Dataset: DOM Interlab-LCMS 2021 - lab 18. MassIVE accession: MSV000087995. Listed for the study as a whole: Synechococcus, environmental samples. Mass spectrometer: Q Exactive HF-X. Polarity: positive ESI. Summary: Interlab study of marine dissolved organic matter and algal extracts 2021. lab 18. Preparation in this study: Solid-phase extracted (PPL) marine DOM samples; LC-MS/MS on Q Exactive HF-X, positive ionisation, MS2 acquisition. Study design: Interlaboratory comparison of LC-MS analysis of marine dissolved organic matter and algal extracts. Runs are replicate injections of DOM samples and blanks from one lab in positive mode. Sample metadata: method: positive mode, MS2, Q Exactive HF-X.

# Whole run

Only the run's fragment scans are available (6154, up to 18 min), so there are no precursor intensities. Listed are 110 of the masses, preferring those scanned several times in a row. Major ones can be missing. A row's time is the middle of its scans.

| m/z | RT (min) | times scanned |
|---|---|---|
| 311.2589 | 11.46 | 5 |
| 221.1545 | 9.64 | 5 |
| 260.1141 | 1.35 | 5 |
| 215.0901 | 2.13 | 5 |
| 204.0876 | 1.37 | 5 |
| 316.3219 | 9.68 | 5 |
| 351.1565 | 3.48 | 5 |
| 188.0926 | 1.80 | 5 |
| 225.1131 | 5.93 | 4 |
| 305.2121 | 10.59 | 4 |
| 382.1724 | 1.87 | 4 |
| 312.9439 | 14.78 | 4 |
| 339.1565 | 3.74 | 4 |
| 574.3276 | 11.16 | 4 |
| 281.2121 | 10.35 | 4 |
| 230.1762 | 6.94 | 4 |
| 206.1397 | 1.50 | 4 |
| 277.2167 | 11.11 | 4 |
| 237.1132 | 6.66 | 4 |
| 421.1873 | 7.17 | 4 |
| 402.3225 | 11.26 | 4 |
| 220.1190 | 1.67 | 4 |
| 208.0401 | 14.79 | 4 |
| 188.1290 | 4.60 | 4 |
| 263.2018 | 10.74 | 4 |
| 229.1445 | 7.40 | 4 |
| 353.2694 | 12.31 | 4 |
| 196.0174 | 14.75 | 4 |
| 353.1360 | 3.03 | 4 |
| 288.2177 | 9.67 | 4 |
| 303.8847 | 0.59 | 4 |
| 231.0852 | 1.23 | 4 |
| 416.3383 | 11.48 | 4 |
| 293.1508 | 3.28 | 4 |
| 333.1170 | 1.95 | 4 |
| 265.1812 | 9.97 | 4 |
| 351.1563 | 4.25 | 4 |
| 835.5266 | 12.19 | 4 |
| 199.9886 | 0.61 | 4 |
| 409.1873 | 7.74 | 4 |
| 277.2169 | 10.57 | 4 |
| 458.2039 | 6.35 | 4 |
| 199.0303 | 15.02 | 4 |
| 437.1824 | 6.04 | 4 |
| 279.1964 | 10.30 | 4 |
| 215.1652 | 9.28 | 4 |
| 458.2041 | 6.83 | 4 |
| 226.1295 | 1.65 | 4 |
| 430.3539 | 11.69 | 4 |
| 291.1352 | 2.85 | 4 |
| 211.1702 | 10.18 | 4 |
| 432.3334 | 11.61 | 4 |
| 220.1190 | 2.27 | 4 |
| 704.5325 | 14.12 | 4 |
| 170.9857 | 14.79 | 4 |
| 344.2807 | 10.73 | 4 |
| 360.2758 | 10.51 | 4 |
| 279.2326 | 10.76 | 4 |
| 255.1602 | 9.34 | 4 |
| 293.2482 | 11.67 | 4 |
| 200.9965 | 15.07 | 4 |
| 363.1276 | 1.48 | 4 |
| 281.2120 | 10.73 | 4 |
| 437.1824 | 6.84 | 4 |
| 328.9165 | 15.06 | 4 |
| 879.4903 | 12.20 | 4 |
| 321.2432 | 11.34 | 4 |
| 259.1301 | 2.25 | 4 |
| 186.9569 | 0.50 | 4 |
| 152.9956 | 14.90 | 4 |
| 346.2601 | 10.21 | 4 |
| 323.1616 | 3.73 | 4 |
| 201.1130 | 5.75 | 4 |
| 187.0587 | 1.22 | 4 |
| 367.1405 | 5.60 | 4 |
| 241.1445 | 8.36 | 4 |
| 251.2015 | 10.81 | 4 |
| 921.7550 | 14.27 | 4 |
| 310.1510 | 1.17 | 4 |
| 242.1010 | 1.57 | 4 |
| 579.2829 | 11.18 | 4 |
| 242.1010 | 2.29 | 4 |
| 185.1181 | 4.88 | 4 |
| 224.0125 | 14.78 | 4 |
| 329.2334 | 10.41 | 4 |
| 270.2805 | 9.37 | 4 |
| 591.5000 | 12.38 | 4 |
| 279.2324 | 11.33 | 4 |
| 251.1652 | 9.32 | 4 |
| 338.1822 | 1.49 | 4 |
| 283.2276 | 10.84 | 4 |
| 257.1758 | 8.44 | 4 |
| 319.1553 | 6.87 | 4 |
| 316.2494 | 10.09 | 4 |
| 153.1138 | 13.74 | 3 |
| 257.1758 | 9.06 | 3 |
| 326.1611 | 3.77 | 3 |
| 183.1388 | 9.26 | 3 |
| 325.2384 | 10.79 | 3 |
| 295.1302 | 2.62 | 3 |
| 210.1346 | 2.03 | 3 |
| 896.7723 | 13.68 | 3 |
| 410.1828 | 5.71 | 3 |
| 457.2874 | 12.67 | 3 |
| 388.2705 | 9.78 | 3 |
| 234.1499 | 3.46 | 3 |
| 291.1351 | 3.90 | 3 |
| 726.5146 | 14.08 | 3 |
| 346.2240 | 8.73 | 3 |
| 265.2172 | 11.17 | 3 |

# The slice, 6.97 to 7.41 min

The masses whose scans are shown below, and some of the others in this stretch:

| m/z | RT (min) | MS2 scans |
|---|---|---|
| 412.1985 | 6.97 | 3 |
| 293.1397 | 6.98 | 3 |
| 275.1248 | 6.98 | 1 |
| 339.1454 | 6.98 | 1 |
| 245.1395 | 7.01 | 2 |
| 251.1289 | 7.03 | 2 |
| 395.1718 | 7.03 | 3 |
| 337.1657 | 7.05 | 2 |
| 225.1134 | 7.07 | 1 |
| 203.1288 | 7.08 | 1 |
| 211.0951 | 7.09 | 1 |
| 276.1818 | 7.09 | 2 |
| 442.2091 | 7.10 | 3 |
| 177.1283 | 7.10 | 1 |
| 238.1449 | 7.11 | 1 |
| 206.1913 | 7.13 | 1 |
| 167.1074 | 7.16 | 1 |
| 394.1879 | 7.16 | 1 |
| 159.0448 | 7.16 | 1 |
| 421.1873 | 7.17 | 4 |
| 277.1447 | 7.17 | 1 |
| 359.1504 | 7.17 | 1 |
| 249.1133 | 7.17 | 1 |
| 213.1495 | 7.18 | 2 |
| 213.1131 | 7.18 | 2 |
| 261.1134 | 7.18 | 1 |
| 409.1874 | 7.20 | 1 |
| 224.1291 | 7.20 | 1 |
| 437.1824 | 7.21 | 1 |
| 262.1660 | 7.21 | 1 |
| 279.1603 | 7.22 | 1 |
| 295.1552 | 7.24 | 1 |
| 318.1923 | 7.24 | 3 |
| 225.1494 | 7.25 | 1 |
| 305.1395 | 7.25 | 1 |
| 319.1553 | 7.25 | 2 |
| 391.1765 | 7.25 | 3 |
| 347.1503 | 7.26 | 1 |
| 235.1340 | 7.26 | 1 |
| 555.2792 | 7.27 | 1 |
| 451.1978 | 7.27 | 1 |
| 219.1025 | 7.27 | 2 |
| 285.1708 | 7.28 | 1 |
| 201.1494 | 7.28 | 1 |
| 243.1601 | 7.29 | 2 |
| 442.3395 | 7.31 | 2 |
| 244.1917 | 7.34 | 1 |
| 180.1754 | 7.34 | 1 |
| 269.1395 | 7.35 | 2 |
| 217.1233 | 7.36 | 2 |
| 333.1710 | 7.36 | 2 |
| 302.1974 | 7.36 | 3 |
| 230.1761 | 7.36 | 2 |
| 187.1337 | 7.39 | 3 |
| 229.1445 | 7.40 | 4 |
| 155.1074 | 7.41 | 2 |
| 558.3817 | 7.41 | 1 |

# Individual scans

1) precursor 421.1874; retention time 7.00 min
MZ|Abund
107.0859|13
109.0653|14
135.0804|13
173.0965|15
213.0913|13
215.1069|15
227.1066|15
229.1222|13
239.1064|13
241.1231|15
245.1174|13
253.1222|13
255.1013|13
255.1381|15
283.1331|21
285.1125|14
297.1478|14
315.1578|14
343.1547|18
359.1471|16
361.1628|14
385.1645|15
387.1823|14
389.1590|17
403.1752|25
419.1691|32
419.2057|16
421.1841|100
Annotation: C22H29O8+; most likely C22H28O8 as [M+H]+. No structure assigned. (p = 0.95).
Peaks: 107.0859 C8H11+ | 109.0653 C7H9O+ | 135.0804 C9H11O+ | 173.0965 C12H13O+ | 213.0913 C14H13O2+ | 215.1069 C14H15O2+ | 227.1066 C15H15O2+ | 229.1222 C15H17O2+ | 239.1064 C16H15O2+ | 241.1231 C16H17O2+ | 245.1174 C15H17O3+ | 253.1222 C17H17O2+ | 255.1013 C16H15O3+ | 255.1381 C17H19O2+ | 283.1331 C18H19O3+ | 285.1125 C17H17O4+ | 297.1478 C19H21O3+ | 343.1547 C20H23O5+ (loss of C2H6O3) | 385.1645 C22H25O6+ (loss of 2 H2O) | 389.1590 C21H25O7+ (loss of CH4O) | 403.1752 C22H27O7+ (loss of H2O) | 421.1841 C22H29O8+ (precursor)

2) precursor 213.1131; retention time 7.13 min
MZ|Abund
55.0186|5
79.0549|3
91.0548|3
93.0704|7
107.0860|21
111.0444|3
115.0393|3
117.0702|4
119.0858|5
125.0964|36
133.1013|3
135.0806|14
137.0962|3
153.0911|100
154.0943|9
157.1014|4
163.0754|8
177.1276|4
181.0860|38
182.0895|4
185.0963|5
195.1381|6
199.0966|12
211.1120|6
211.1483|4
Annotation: Composition C11H17O4+; not identified further. (p = 1.00).
Peaks: 55.0186 C3H3O+ | 93.0704 C7H9+ | 107.0860 C8H11+ | 117.0702 C9H9+ | 119.0858 C9H11+ (loss of C2H6O4) | 125.0964 C8H13O+ (loss of C3H4O3) | 135.0806 C9H11O+ (loss of C2H6O3) | 153.0911 C9H13O2+ (loss of C2H4O2) | 163.0754 C10H11O2+ | 181.0860 C10H13O3+ (loss of CH4O) | 199.0966 C10H15O4+ (loss of CH2)

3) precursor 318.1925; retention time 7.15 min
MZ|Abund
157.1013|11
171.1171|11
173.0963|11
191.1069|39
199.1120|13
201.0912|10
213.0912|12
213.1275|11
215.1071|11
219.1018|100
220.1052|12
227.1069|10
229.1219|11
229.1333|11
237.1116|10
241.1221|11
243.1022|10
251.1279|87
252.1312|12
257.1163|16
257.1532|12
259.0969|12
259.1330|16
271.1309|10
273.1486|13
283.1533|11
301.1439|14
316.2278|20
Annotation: C15H28NO6+; most likely C15H24O6 as [M+NH4]+. No structure assigned. (p = 0.98).
Peaks: 157.1013 C12H13+ | 171.1171 C13H15+ | 173.0963 C12H13O+ | 191.1069 C12H15O2+ | 199.1120 C14H15O+ | 201.0912 C13H13O2+ | 215.1071 C14H15O2+ | 219.1018 C13H15O3+ | 229.1219 C15H17O2+ | 237.1116 C13H17O4+ | 251.1279 C14H19O4+ | 283.1533 C15H23O5+ (loss of H2O + NH3)

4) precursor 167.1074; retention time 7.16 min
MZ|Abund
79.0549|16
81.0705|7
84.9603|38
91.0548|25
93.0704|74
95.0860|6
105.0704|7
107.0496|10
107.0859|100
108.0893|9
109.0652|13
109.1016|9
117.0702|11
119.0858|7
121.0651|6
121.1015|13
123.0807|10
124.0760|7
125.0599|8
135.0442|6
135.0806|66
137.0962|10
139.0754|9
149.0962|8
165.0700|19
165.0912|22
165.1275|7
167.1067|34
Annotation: Composition C10H15O2+; not identified further. (p = 1.00).
Peaks: 79.0549 C6H7+ (loss of C4H8O2) | 81.0705 C6H9+ (loss of C4H6O2) | 91.0548 C7H7+ (loss of C3H8O2) | 93.0704 C7H9+ (loss of C3H6O2) | 95.0860 C7H11+ (loss of C3H4O2) | 105.0704 C8H9+ (loss of C2H6O2) | 107.0496 C7H7O+ (loss of C3H8O) | 107.0859 C8H11+ (loss of C2H4O2) | 109.0652 C7H9O+ (loss of C3H6O) | 109.1016 C8H13+ (loss of C2H2O2) | 117.0702 C9H9+ | 119.0858 C9H11+ (loss of CH4O2) | 121.0651 C8H9O+ (loss of C2H6O) | 123.0807 C8H11O+ (loss of C2H4O) | 125.0599 C7H9O2+ (loss of C3H6) | 135.0806 C9H11O+ (loss of CH4O) | 137.0962 C9H13O+ (loss of CH2O) | 139.0754 C8H11O2+ (loss of C2H4) | 149.0962 C10H13O+ (loss of H2O) | 167.1067 C10H15O2+ (precursor)

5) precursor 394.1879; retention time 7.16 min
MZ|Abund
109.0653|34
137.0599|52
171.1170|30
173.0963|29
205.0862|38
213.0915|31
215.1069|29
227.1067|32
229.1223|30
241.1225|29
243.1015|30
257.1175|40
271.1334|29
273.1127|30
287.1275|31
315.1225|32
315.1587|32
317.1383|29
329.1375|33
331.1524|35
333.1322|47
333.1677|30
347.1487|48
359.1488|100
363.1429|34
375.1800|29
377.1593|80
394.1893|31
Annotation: C20H28NO7+; most likely C20H24O7 as [M+NH4]+. No structure assigned. (p = 0.98).
Peaks: 109.0653 C7H9O+ | 137.0599 C8H9O2+ | 171.1170 C13H15+ | 173.0963 C12H13O+ | 205.0862 C12H13O3+ | 213.0915 C14H13O2+ | 215.1069 C14H15O2+ | 227.1067 C15H15O2+ | 229.1223 C15H17O2+ | 241.1225 C16H17O2+ | 243.1015 C15H15O3+ | 257.1175 C16H17O3+ | 271.1334 C17H19O3+ | 273.1127 C16H17O4+ | 287.1275 C17H19O4+ | 315.1225 C18H19O5+ | 315.1587 C19H23O4+ (loss of CH5NO3) | 317.1383 C18H21O5+ (loss of C2H7NO2) | 329.1375 C19H21O5+ | 333.1322 C18H21O6+ (loss of C2H7NO) | 347.1487 C19H23O6+ (loss of CH5NO) | 359.1488 C20H23O6+ (loss of H2O + NH3) | 363.1429 C19H23O7+ (loss of CH5N) | 377.1593 C20H25O7+ (loss of NH3) | 394.1893 C20H28NO7+ (precursor)

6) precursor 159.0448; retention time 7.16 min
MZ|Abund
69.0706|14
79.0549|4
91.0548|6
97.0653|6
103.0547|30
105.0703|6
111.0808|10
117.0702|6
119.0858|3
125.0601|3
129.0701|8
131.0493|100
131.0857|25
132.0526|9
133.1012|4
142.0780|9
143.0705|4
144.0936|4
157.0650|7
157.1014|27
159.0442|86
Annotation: Composition C10H7O2+; not identified further. (p = 1.00).
Ranked candidates for C10H6O2 [M+H]+: 1,2-Naphthoquinone, O=C1C=Cc2ccccc2C1=O 0.06 | 1,4-Naphthoquinone, O=C1C=CC(=O)c2ccccc21 0.06 | not listed 0.88
Peaks: 103.0547 C8H7+ (loss of C2O2) | 131.0493 C9H7O+ (loss of CO) | 159.0442 C10H7O2+ (precursor)

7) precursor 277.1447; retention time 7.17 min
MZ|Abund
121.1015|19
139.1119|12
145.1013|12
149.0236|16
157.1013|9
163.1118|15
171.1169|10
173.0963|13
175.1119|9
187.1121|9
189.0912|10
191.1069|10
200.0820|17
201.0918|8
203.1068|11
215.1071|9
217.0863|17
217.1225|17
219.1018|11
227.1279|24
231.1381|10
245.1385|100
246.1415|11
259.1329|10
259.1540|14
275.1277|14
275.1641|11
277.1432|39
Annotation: Composition C16H21O4+; not identified further. (p = 0.94).
Peaks: 139.1119 C9H15O+ | 145.1013 C11H13+ | 149.0236 C8H5O3+ | 157.1013 C12H13+ | 163.1118 C11H15O+ | 171.1169 C13H15+ | 173.0963 C12H13O+ | 175.1119 C12H15O+ | 187.1121 C13H15O+ (loss of C3H6O3) | 189.0912 C12H13O2+ (loss of C4H8O2) | 191.1069 C12H15O2+ (loss of C4H6O2) | 201.0918 C13H13O2+ (loss of C3H8O2) | 203.1068 C13H15O2+ (loss of C3H6O2) | 215.1071 C14H15O2+ (loss of C2H6O2) | 217.0863 C13H13O3+ (loss of C3H8O) | 217.1225 C14H17O2+ (loss of C2H4O2) | 219.1018 C13H15O3+ (loss of C3H6O) | 227.1279 C12H19O4+ (loss of C4H2) | 231.1381 C15H19O2+ (loss of CH2O2) | 259.1329 C16H19O3+ (loss of H2O) | 277.1432 C16H21O4+ (precursor)

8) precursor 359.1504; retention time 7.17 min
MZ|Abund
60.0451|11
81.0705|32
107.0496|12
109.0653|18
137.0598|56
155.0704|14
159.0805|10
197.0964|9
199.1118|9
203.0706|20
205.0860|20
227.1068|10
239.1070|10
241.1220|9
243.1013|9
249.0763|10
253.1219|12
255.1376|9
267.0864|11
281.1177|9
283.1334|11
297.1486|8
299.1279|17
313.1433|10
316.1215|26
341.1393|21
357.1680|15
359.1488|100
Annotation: Composition C20H23O6+; not identified further. May be an in-source fragment. (p = 1.00).
Peaks: 81.0705 C6H9+ | 107.0496 C7H7O+ | 109.0653 C7H9O+ | 137.0598 C8H9O2+ | 155.0704 C8H11O3+ | 159.0805 C11H11O+ | 197.0964 C14H13O+ | 199.1118 C14H15O+ | 203.0706 C12H11O3+ | 205.0860 C12H13O3+ | 227.1068 C15H15O2+ | 239.1070 C16H15O2+ | 241.1220 C16H17O2+ | 243.1013 C15H15O3+ | 249.0763 C13H13O5+ | 253.1219 C17H17O2+ | 255.1376 C17H19O2+ | 267.0864 C13H15O6+ (loss of C7H8) | 281.1177 C18H17O3+ (loss of C2H6O3) | 283.1334 C18H19O3+ (loss of C2H4O3) | 297.1486 C19H21O3+ (loss of CH2O3) | 299.1279 C18H19O4+ (loss of C2H4O2) | 313.1433 C19H21O4+ (loss of CH2O2) | 341.1393 C20H21O5+ (loss of H2O) | 359.1488 C20H23O6+ (precursor)

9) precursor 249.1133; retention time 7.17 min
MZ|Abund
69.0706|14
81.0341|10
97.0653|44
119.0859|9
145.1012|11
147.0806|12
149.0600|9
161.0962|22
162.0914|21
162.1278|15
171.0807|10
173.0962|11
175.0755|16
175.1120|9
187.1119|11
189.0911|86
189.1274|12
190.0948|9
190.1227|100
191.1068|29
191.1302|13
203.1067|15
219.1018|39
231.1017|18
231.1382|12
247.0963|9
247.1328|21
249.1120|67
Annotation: C14H17O4+; most likely C14H16O4 as [M+H]+. No structure assigned. (p = 0.86).
Peaks: 69.0706 C5H9+ | 81.0341 C5H5O+ | 97.0653 C6H9O+ | 119.0859 C9H11+ | 145.1012 C11H13+ | 147.0806 C10H11O+ | 149.0600 C9H9O2+ | 161.0962 C11H13O+ (loss of C3H4O3) | 171.0807 C12H11O+ (loss of C2H6O3) | 173.0962 C12H13O+ (loss of C2H4O3) | 175.0755 C11H11O2+ (loss of C3H6O2) | 175.1120 C12H15O+ (loss of C2H2O3) | 187.1119 C13H15O+ (loss of CH2O3) | 189.0911 C12H13O2+ (loss of C2H4O2) | 191.1068 C12H15O2+ (loss of C2H2O2) | 203.1067 C13H15O2+ (loss of CH2O2) | 219.1018 C13H15O3+ (loss of CH2O) | 231.1017 C14H15O3+ (loss of H2O) | 249.1120 C14H17O4+ (precursor)

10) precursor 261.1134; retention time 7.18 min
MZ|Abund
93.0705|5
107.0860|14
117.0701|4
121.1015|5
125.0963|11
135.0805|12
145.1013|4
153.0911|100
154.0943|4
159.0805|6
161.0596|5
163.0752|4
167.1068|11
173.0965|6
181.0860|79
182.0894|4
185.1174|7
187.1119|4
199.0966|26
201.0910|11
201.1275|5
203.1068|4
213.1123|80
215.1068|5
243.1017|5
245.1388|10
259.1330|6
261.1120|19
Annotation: Composition C15H17O4+; not identified further. (p = 1.00).
Peaks: 93.0705 C7H9+ | 107.0860 C8H11+ | 125.0963 C8H13O+ | 135.0805 C9H11O+ | 145.1013 C11H13+ | 153.0911 C9H13O2+ | 159.0805 C11H11O+ | 161.0596 C10H9O2+ | 163.0752 C10H11O2+ (loss of C5H6O2) | 173.0965 C12H13O+ (loss of C3H4O3) | 181.0860 C10H13O3+ (loss of C5H4O) | 187.1119 C13H15O+ (loss of C2H2O3) | 201.0910 C13H13O2+ (loss of C2H4O2) | 215.1068 C14H15O2+ (loss of CH2O2) | 243.1017 C15H15O3+ (loss of H2O) | 261.1120 C15H17O4+ (precursor)

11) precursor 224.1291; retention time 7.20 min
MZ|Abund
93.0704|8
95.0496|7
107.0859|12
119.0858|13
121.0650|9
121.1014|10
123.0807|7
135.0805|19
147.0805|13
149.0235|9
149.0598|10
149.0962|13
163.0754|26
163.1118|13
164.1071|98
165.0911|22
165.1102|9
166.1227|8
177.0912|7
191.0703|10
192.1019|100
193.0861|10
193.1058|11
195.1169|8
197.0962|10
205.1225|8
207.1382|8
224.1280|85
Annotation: Composition C12H18NO3+; not identified further. (p = 1.00).
Peaks: 93.0704 C7H9+ | 95.0496 C6H7O+ | 107.0859 C8H11+ | 119.0858 C9H11+ | 121.0650 C8H9O+ | 123.0807 C8H11O+ | 135.0805 C9H11O+ (loss of C3H7NO2) | 147.0805 C10H11O+ (loss of C2H7NO2) | 149.0598 C9H9O2+ (loss of C3H9NO) | 149.0962 C10H13O+ (loss of C2H5NO2) | 163.0754 C10H11O2+ (loss of C2H7NO) | 163.1118 C11H15O+ (loss of CH3NO2) | 164.1071 C10H14NO+ (loss of C2H4O2) | 165.0911 C10H13O2+ (loss of C2H5NO) | 166.1227 C10H16NO+ (loss of C2H2O2) | 177.0912 C11H13O2+ (loss of CH5NO) | 192.1019 C11H14NO2+ (loss of CH4O) | 193.0861 C11H13O3+ (loss of CH5N) | 224.1280 C12H18NO3+ (precursor)

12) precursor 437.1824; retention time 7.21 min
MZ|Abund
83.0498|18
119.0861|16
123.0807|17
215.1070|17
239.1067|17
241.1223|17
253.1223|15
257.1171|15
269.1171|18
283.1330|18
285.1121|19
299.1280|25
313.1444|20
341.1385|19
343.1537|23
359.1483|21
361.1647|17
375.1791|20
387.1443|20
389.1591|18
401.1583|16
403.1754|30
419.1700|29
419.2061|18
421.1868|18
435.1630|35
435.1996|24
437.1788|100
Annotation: Best ion formula, uncertain: C22H29O9+. (p = 0.81).
Ranked candidates for C22H28O9 [M+H]+: holocanthone, CC(=O)OC1C(=O)OC2CC3C(C)=CC(=O)C(O)C3(C)C3C4(O)OCC23C1C(C)C4O 0.20 | not listed 0.80
Peaks: 83.0498 C5H7O+ | 119.0861 C9H11+ | 123.0807 C8H11O+ | 215.1070 C14H15O2+ | 239.1067 C16H15O2+ | 241.1223 C16H17O2+ | 253.1223 C17H17O2+ | 257.1171 C16H17O3+ | 269.1171 C17H17O3+ | 283.1330 C18H19O3+ | 285.1121 C17H17O4+ | 299.1280 C18H19O4+ | 313.1444 C19H21O4+ | 341.1385 C20H21O5+ | 343.1537 C20H23O5+ (loss of C2H6O4) | 359.1483 C20H23O6+ (loss of C2H6O3) | 361.1647 C20H25O6+ (loss of C2H4O3) | 375.1791 C21H27O6+ (loss of CH2O3) | 387.1443 C21H23O7+ | 389.1591 C21H25O7+ (loss of CH4O2) | 401.1583 C22H25O7+ (loss of 2 H2O) | 419.1700 C22H27O8+ (loss of H2O) | 437.1788 C22H29O9+ (precursor)

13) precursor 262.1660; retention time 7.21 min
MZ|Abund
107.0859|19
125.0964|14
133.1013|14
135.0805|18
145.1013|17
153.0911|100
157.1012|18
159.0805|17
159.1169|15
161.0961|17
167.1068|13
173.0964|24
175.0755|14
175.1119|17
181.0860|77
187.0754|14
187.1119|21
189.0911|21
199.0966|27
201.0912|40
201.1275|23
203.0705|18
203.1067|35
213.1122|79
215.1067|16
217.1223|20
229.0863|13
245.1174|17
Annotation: C12H24NO5+; most likely C12H20O5 as [M+NH4]+. No structure assigned. (p = 0.99).
Peaks: 107.0859 C8H11+ | 125.0964 C8H13O+ | 133.1013 C10H13+ | 135.0805 C9H11O+ | 145.1013 C11H13+ | 153.0911 C9H13O2+ | 159.0805 C11H11O+ | 161.0961 C11H13O+ | 167.1068 C10H15O2+ | 173.0964 C12H13O+ | 181.0860 C10H13O3+ | 199.0966 C10H15O4+ | 213.1122 C11H17O4+

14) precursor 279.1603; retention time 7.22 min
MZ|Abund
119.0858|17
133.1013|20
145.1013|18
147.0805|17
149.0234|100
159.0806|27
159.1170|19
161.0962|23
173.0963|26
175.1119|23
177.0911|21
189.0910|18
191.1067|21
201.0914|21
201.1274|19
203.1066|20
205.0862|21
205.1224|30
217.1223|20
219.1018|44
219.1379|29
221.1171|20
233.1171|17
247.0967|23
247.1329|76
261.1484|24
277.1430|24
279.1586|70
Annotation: C16H23O4+; most likely C16H22O4 as [M+H]+. No structure assigned. (p = 0.98).
Peaks: 119.0858 C9H11+ | 133.1013 C10H13+ | 145.1013 C11H13+ | 147.0805 C10H11O+ | 149.0234 C8H5O3+ | 159.0806 C11H11O+ | 159.1170 C12H15+ | 161.0962 C11H13O+ | 173.0963 C12H13O+ | 175.1119 C12H15O+ | 177.0911 C11H13O2+ | 189.0910 C12H13O2+ (loss of C4H10O2) | 191.1067 C12H15O2+ (loss of C4H8O2) | 201.0914 C13H13O2+ | 201.1274 C14H17O+ (loss of C2H6O3) | 203.1066 C13H15O2+ (loss of C3H8O2) | 205.0862 C12H13O3+ (loss of C4H10O) | 205.1224 C13H17O2+ (loss of C3H6O2) | 217.1223 C14H17O2+ (loss of C2H6O2) | 219.1018 C13H15O3+ (loss of C3H8O) | 219.1379 C14H19O2+ (loss of C2H4O2) | 221.1171 C13H17O3+ (loss of C3H6O) | 233.1171 C14H17O3+ (loss of C2H6O) | 247.1329 C15H19O3+ (loss of CH4O) | 261.1484 C16H21O3+ (loss of H2O) | 279.1586 C16H23O4+ (precursor)

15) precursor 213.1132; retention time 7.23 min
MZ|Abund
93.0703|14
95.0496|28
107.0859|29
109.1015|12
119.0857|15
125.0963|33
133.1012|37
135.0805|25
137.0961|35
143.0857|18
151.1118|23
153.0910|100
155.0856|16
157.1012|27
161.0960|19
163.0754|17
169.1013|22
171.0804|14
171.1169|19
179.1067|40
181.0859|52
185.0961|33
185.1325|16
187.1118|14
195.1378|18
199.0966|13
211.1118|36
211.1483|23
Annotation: Composition C11H17O4+; not identified further. (p = 0.97).
Peaks: 93.0703 C7H9+ | 95.0496 C6H7O+ | 107.0859 C8H11+ | 109.1015 C8H13+ | 119.0857 C9H11+ (loss of C2H6O4) | 125.0963 C8H13O+ (loss of C3H4O3) | 133.1012 C10H13+ (loss of CH4O4) | 135.0805 C9H11O+ (loss of C2H6O3) | 137.0961 C9H13O+ (loss of C2H4O3) | 151.1118 C10H15O+ (loss of CH2O3) | 153.0910 C9H13O2+ (loss of C2H4O2) | 163.0754 C10H11O2+ | 181.0859 C10H13O3+ (loss of CH4O) | 199.0966 C10H15O4+ (loss of CH2)

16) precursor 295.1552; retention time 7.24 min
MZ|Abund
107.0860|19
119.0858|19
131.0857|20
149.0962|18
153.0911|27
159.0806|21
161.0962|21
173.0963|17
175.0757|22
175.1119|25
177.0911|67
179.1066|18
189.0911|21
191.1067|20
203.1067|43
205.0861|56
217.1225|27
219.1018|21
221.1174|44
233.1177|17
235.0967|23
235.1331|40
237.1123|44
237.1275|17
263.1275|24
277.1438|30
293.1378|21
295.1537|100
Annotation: Composition C16H23O5+; not identified further. (p = 0.99).
Peaks: 107.0860 C8H11+ | 119.0858 C9H11+ | 131.0857 C10H11+ | 149.0962 C10H13O+ | 153.0911 C9H13O2+ | 159.0806 C11H11O+ | 161.0962 C11H13O+ | 173.0963 C12H13O+ | 175.0757 C11H11O2+ | 175.1119 C12H15O+ | 177.0911 C11H13O2+ | 179.1066 C11H15O2+ | 189.0911 C12H13O2+ | 191.1067 C12H15O2+ | 203.1067 C13H15O2+ (loss of C3H8O3) | 205.0861 C12H13O3+ (loss of C4H10O2) | 217.1225 C14H17O2+ (loss of C2H6O3) | 219.1018 C13H15O3+ (loss of C3H8O2) | 221.1174 C13H17O3+ (loss of C3H6O2) | 233.1177 C14H17O3+ (loss of C2H6O2) | 235.0967 C13H15O4+ (loss of C3H8O) | 235.1331 C14H19O3+ (loss of C2H4O2) | 237.1123 C13H17O4+ (loss of C3H6O) | 263.1275 C15H19O4+ (loss of CH4O) | 277.1438 C16H21O4+ (loss of H2O) | 295.1537 C16H23O5+ (precursor)

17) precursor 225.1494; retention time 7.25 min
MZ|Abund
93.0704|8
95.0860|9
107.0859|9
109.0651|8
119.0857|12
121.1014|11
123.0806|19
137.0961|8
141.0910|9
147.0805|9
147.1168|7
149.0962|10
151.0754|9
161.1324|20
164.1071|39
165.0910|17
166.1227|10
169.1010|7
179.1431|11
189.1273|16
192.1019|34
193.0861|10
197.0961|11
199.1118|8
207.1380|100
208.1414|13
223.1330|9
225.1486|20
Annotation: Composition C13H21O3+; not identified further. (p = 0.99).
Peaks: 93.0704 C7H9+ | 95.0860 C7H11+ | 107.0859 C8H11+ | 109.0651 C7H9O+ | 119.0857 C9H11+ | 123.0806 C8H11O+ | 137.0961 C9H13O+ (loss of C4H8O2) | 141.0910 C8H13O2+ (loss of C5H8O) | 147.0805 C10H11O+ | 147.1168 C11H15+ (loss of C2H6O3) | 149.0962 C10H13O+ (loss of C3H8O2) | 151.0754 C9H11O2+ (loss of C4H10O) | 161.1324 C12H17+ (loss of CH2O2 + H2O) | 165.0910 C10H13O2+ (loss of C3H8O) | 179.1431 C12H19O+ (loss of CH2O2) | 189.1273 C13H17O+ (loss of 2 H2O) | 207.1380 C13H19O2+ (loss of H2O) | 225.1486 C13H21O3+ (precursor)

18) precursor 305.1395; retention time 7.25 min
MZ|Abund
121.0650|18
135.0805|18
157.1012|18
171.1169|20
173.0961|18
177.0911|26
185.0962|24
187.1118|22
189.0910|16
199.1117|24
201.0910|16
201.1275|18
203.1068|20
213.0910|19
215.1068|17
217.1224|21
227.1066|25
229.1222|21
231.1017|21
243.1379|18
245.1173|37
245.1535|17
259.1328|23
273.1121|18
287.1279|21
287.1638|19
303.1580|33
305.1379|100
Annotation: Composition C17H21O5+; not identified further. (p = 1.00).
Peaks: 121.0650 C8H9O+ | 135.0805 C9H11O+ | 157.1012 C12H13+ | 171.1169 C13H15+ | 173.0961 C12H13O+ | 177.0911 C11H13O2+ | 185.0962 C13H13O+ | 187.1118 C13H15O+ | 189.0910 C12H13O2+ | 199.1117 C14H15O+ | 201.0910 C13H13O2+ | 201.1275 C14H17O+ | 203.1068 C13H15O2+ | 213.0910 C14H13O2+ (loss of C3H8O3) | 215.1068 C14H15O2+ (loss of C3H6O3) | 217.1224 C14H17O2+ (loss of C3H4O3) | 227.1066 C15H15O2+ (loss of C2H6O3) | 229.1222 C15H17O2+ (loss of C2H4O3) | 231.1017 C14H15O3+ (loss of C3H6O2) | 243.1379 C16H19O2+ (loss of CH2O3) | 245.1173 C15H17O3+ (loss of C2H4O2) | 259.1328 C16H19O3+ (loss of CH2O2) | 273.1121 C16H17O4+ (loss of CH4O) | 287.1279 C17H19O4+ (loss of H2O) | 305.1379 C17H21O5+ (precursor)

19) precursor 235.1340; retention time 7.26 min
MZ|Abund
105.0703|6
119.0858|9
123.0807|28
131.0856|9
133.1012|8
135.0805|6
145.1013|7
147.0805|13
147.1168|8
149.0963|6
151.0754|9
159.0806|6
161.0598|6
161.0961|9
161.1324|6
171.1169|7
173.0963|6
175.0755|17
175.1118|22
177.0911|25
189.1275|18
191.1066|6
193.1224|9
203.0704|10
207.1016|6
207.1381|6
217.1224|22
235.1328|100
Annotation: Composition C14H19O3+; not identified further. (p = 1.00).
Peaks: 105.0703 C8H9+ | 119.0858 C9H11+ | 123.0807 C8H11O+ | 131.0856 C10H11+ | 133.1012 C10H13+ | 135.0805 C9H11O+ | 145.1013 C11H13+ (loss of C3H6O3) | 147.0805 C10H11O+ (loss of C4H8O2) | 147.1168 C11H15+ (loss of C3H4O3) | 149.0963 C10H13O+ (loss of C4H6O2) | 151.0754 C9H11O2+ (loss of C5H8O) | 159.0806 C11H11O+ (loss of C3H8O2) | 161.0598 C10H9O2+ (loss of C4H10O) | 161.0961 C11H13O+ (loss of C3H6O2) | 161.1324 C12H17+ (loss of C2H2O3) | 171.1169 C13H15+ (loss of CH2O2 + H2O) | 173.0963 C12H13O+ (loss of C2H6O2) | 175.0755 C11H11O2+ (loss of C3H8O) | 175.1118 C12H15O+ (loss of C2H4O2) | 177.0911 C11H13O2+ (loss of C3H6O) | 189.1275 C13H17O+ (loss of CH2O2) | 191.1066 C12H15O2+ (loss of C2H4O) | 193.1224 C12H17O2+ (loss of C2H2O) | 207.1016 C12H15O3+ (loss of C2H4) | 207.1381 C13H19O2+ (loss of CO) | 217.1224 C14H17O2+ (loss of H2O) | 235.1328 C14H19O3+ (precursor)

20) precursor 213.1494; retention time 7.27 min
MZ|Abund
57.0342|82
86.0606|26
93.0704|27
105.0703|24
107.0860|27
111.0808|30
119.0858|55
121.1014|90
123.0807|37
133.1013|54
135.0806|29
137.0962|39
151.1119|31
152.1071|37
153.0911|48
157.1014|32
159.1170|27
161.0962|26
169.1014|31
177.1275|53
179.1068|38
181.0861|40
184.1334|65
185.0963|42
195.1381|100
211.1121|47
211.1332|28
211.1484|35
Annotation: Composition C12H21O3+; not identified further. (p = 0.98).
Peaks: 57.0342 C3H5O+ | 93.0704 C7H9+ | 105.0703 C8H9+ | 107.0860 C8H11+ | 111.0808 C7H11O+ | 119.0858 C9H11+ | 123.0807 C8H11O+ (loss of C4H10O2) | 133.1013 C10H13+ | 135.0806 C9H11O+ | 137.0962 C9H13O+ (loss of C3H8O2) | 151.1119 C10H15O+ (loss of C2H6O2) | 153.0911 C9H13O2+ (loss of C3H8O) | 159.1170 C12H15+ (loss of 3 H2O) | 161.0962 C11H13O+ | 177.1275 C12H17O+ (loss of 2 H2O) | 179.1068 C11H15O2+ | 195.1381 C12H19O2+ (loss of H2O)

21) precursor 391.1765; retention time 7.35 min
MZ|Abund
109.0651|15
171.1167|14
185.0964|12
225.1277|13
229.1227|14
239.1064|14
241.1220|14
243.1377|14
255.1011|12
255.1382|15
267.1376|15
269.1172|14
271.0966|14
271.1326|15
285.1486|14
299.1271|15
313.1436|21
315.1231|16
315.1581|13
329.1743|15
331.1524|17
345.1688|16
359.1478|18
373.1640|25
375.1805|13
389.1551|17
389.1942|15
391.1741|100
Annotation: Composition C21H27O7+; not identified further. (p = 1.00).
Peaks: 109.0651 C7H9O+ | 171.1167 C13H15+ | 185.0964 C13H13O+ | 225.1277 C16H17O+ | 229.1227 C15H17O2+ | 239.1064 C16H15O2+ | 241.1220 C16H17O2+ | 243.1377 C16H19O2+ | 255.1011 C16H15O3+ | 255.1382 C17H19O2+ | 267.1376 C18H19O2+ | 269.1172 C17H17O3+ | 271.0966 C16H15O4+ | 271.1326 C17H19O3+ | 285.1486 C18H21O3+ | 299.1271 C18H19O4+ (loss of C3H8O3) | 313.1436 C19H21O4+ (loss of C2H6O3) | 315.1231 C18H19O5+ (loss of C3H8O2) | 315.1581 C19H23O4+ (loss of C2H4O3) | 329.1743 C20H25O4+ (loss of CH2O3) | 345.1688 C20H25O5+ (loss of CH2O2) | 359.1478 C20H23O6+ (loss of CH4O) | 373.1640 C21H25O6+ (loss of H2O) | 391.1741 C21H27O7+ (precursor)

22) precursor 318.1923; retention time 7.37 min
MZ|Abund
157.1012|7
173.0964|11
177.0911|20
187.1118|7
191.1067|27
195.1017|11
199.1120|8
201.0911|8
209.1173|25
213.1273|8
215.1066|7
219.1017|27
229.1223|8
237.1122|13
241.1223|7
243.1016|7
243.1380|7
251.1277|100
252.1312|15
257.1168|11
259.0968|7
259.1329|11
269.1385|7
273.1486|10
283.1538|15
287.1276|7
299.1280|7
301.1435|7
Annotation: C15H28NO6+; most likely C15H24O6 as [M+NH4]+. No structure assigned. (p = 1.00).
Peaks: 157.1012 C12H13+ | 173.0964 C12H13O+ | 187.1118 C13H15O+ | 191.1067 C12H15O2+ | 199.1120 C14H15O+ | 201.0911 C13H13O2+ | 209.1173 C12H17O3+ | 215.1066 C14H15O2+ | 219.1017 C13H15O3+ | 229.1223 C15H17O2+ | 237.1122 C13H17O4+ | 251.1277 C14H19O4+ | 269.1385 C14H21O5+ | 283.1538 C15H23O5+ (loss of H2O + NH3)

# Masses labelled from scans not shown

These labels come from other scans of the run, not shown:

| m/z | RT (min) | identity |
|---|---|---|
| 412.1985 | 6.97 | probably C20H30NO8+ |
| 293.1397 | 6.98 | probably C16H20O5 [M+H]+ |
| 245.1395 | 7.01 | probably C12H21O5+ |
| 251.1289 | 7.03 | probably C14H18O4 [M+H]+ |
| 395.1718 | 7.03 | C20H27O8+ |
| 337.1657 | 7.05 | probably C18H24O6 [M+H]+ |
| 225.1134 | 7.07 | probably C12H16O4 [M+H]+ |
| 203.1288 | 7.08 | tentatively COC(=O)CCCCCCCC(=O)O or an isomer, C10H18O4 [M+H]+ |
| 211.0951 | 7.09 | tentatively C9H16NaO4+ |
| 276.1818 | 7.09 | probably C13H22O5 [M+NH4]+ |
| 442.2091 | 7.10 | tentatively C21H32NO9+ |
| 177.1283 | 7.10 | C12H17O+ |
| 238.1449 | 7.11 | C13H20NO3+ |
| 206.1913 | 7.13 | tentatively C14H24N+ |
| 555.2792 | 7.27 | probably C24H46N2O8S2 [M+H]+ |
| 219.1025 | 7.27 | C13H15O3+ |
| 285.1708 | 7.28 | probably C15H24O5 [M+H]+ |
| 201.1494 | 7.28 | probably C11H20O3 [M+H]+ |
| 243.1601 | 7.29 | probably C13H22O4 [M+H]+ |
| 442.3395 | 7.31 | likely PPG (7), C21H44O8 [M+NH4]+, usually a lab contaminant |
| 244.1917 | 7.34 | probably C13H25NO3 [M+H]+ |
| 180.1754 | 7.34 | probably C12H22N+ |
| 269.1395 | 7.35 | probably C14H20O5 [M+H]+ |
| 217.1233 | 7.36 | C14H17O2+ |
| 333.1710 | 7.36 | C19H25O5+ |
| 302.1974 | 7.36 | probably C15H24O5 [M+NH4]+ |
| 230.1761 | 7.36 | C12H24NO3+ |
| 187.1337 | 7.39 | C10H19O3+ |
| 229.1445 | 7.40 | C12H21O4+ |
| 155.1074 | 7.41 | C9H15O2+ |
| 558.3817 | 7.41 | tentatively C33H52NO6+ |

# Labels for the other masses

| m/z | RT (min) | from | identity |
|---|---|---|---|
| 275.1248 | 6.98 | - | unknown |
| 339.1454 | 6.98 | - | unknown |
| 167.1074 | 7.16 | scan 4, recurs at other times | C10H15O2+ (perhaps background, or a peak's tail) |
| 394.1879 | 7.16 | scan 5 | probably C20H24O7 [M+NH4]+ |
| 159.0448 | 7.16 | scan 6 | C10H7O2+ |
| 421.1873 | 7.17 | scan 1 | probably C22H28O8 [M+H]+ |
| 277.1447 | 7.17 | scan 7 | C16H21O4+ |
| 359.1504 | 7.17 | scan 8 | C20H23O6+ |
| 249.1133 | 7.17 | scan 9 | probably C14H16O4 [M+H]+ |
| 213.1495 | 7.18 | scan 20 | C12H21O3+ |
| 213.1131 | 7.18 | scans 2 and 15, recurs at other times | C11H17O4+ (perhaps background, or a peak's tail) |
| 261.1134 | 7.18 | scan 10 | C15H17O4+ |
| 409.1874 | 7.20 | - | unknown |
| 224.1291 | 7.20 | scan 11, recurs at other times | C12H18NO3+ (perhaps background, or a peak's tail) |
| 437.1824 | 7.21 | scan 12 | tentatively C22H29O9+ |
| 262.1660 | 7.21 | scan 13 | probably C12H20O5 [M+NH4]+ |
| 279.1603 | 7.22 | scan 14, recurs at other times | probably C16H22O4 [M+H]+ (perhaps background, or a peak's tail) |
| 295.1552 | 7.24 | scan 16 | C16H23O5+ |
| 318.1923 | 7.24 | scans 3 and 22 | probably C15H24O6 [M+NH4]+ |
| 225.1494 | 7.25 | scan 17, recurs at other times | C13H21O3+ (perhaps background, or a peak's tail) |
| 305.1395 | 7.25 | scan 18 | C17H21O5+ |
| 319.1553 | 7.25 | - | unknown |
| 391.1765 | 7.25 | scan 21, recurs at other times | C21H27O7+ (perhaps background, or a peak's tail) |
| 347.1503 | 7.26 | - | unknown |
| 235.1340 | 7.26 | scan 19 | C14H19O3+ |
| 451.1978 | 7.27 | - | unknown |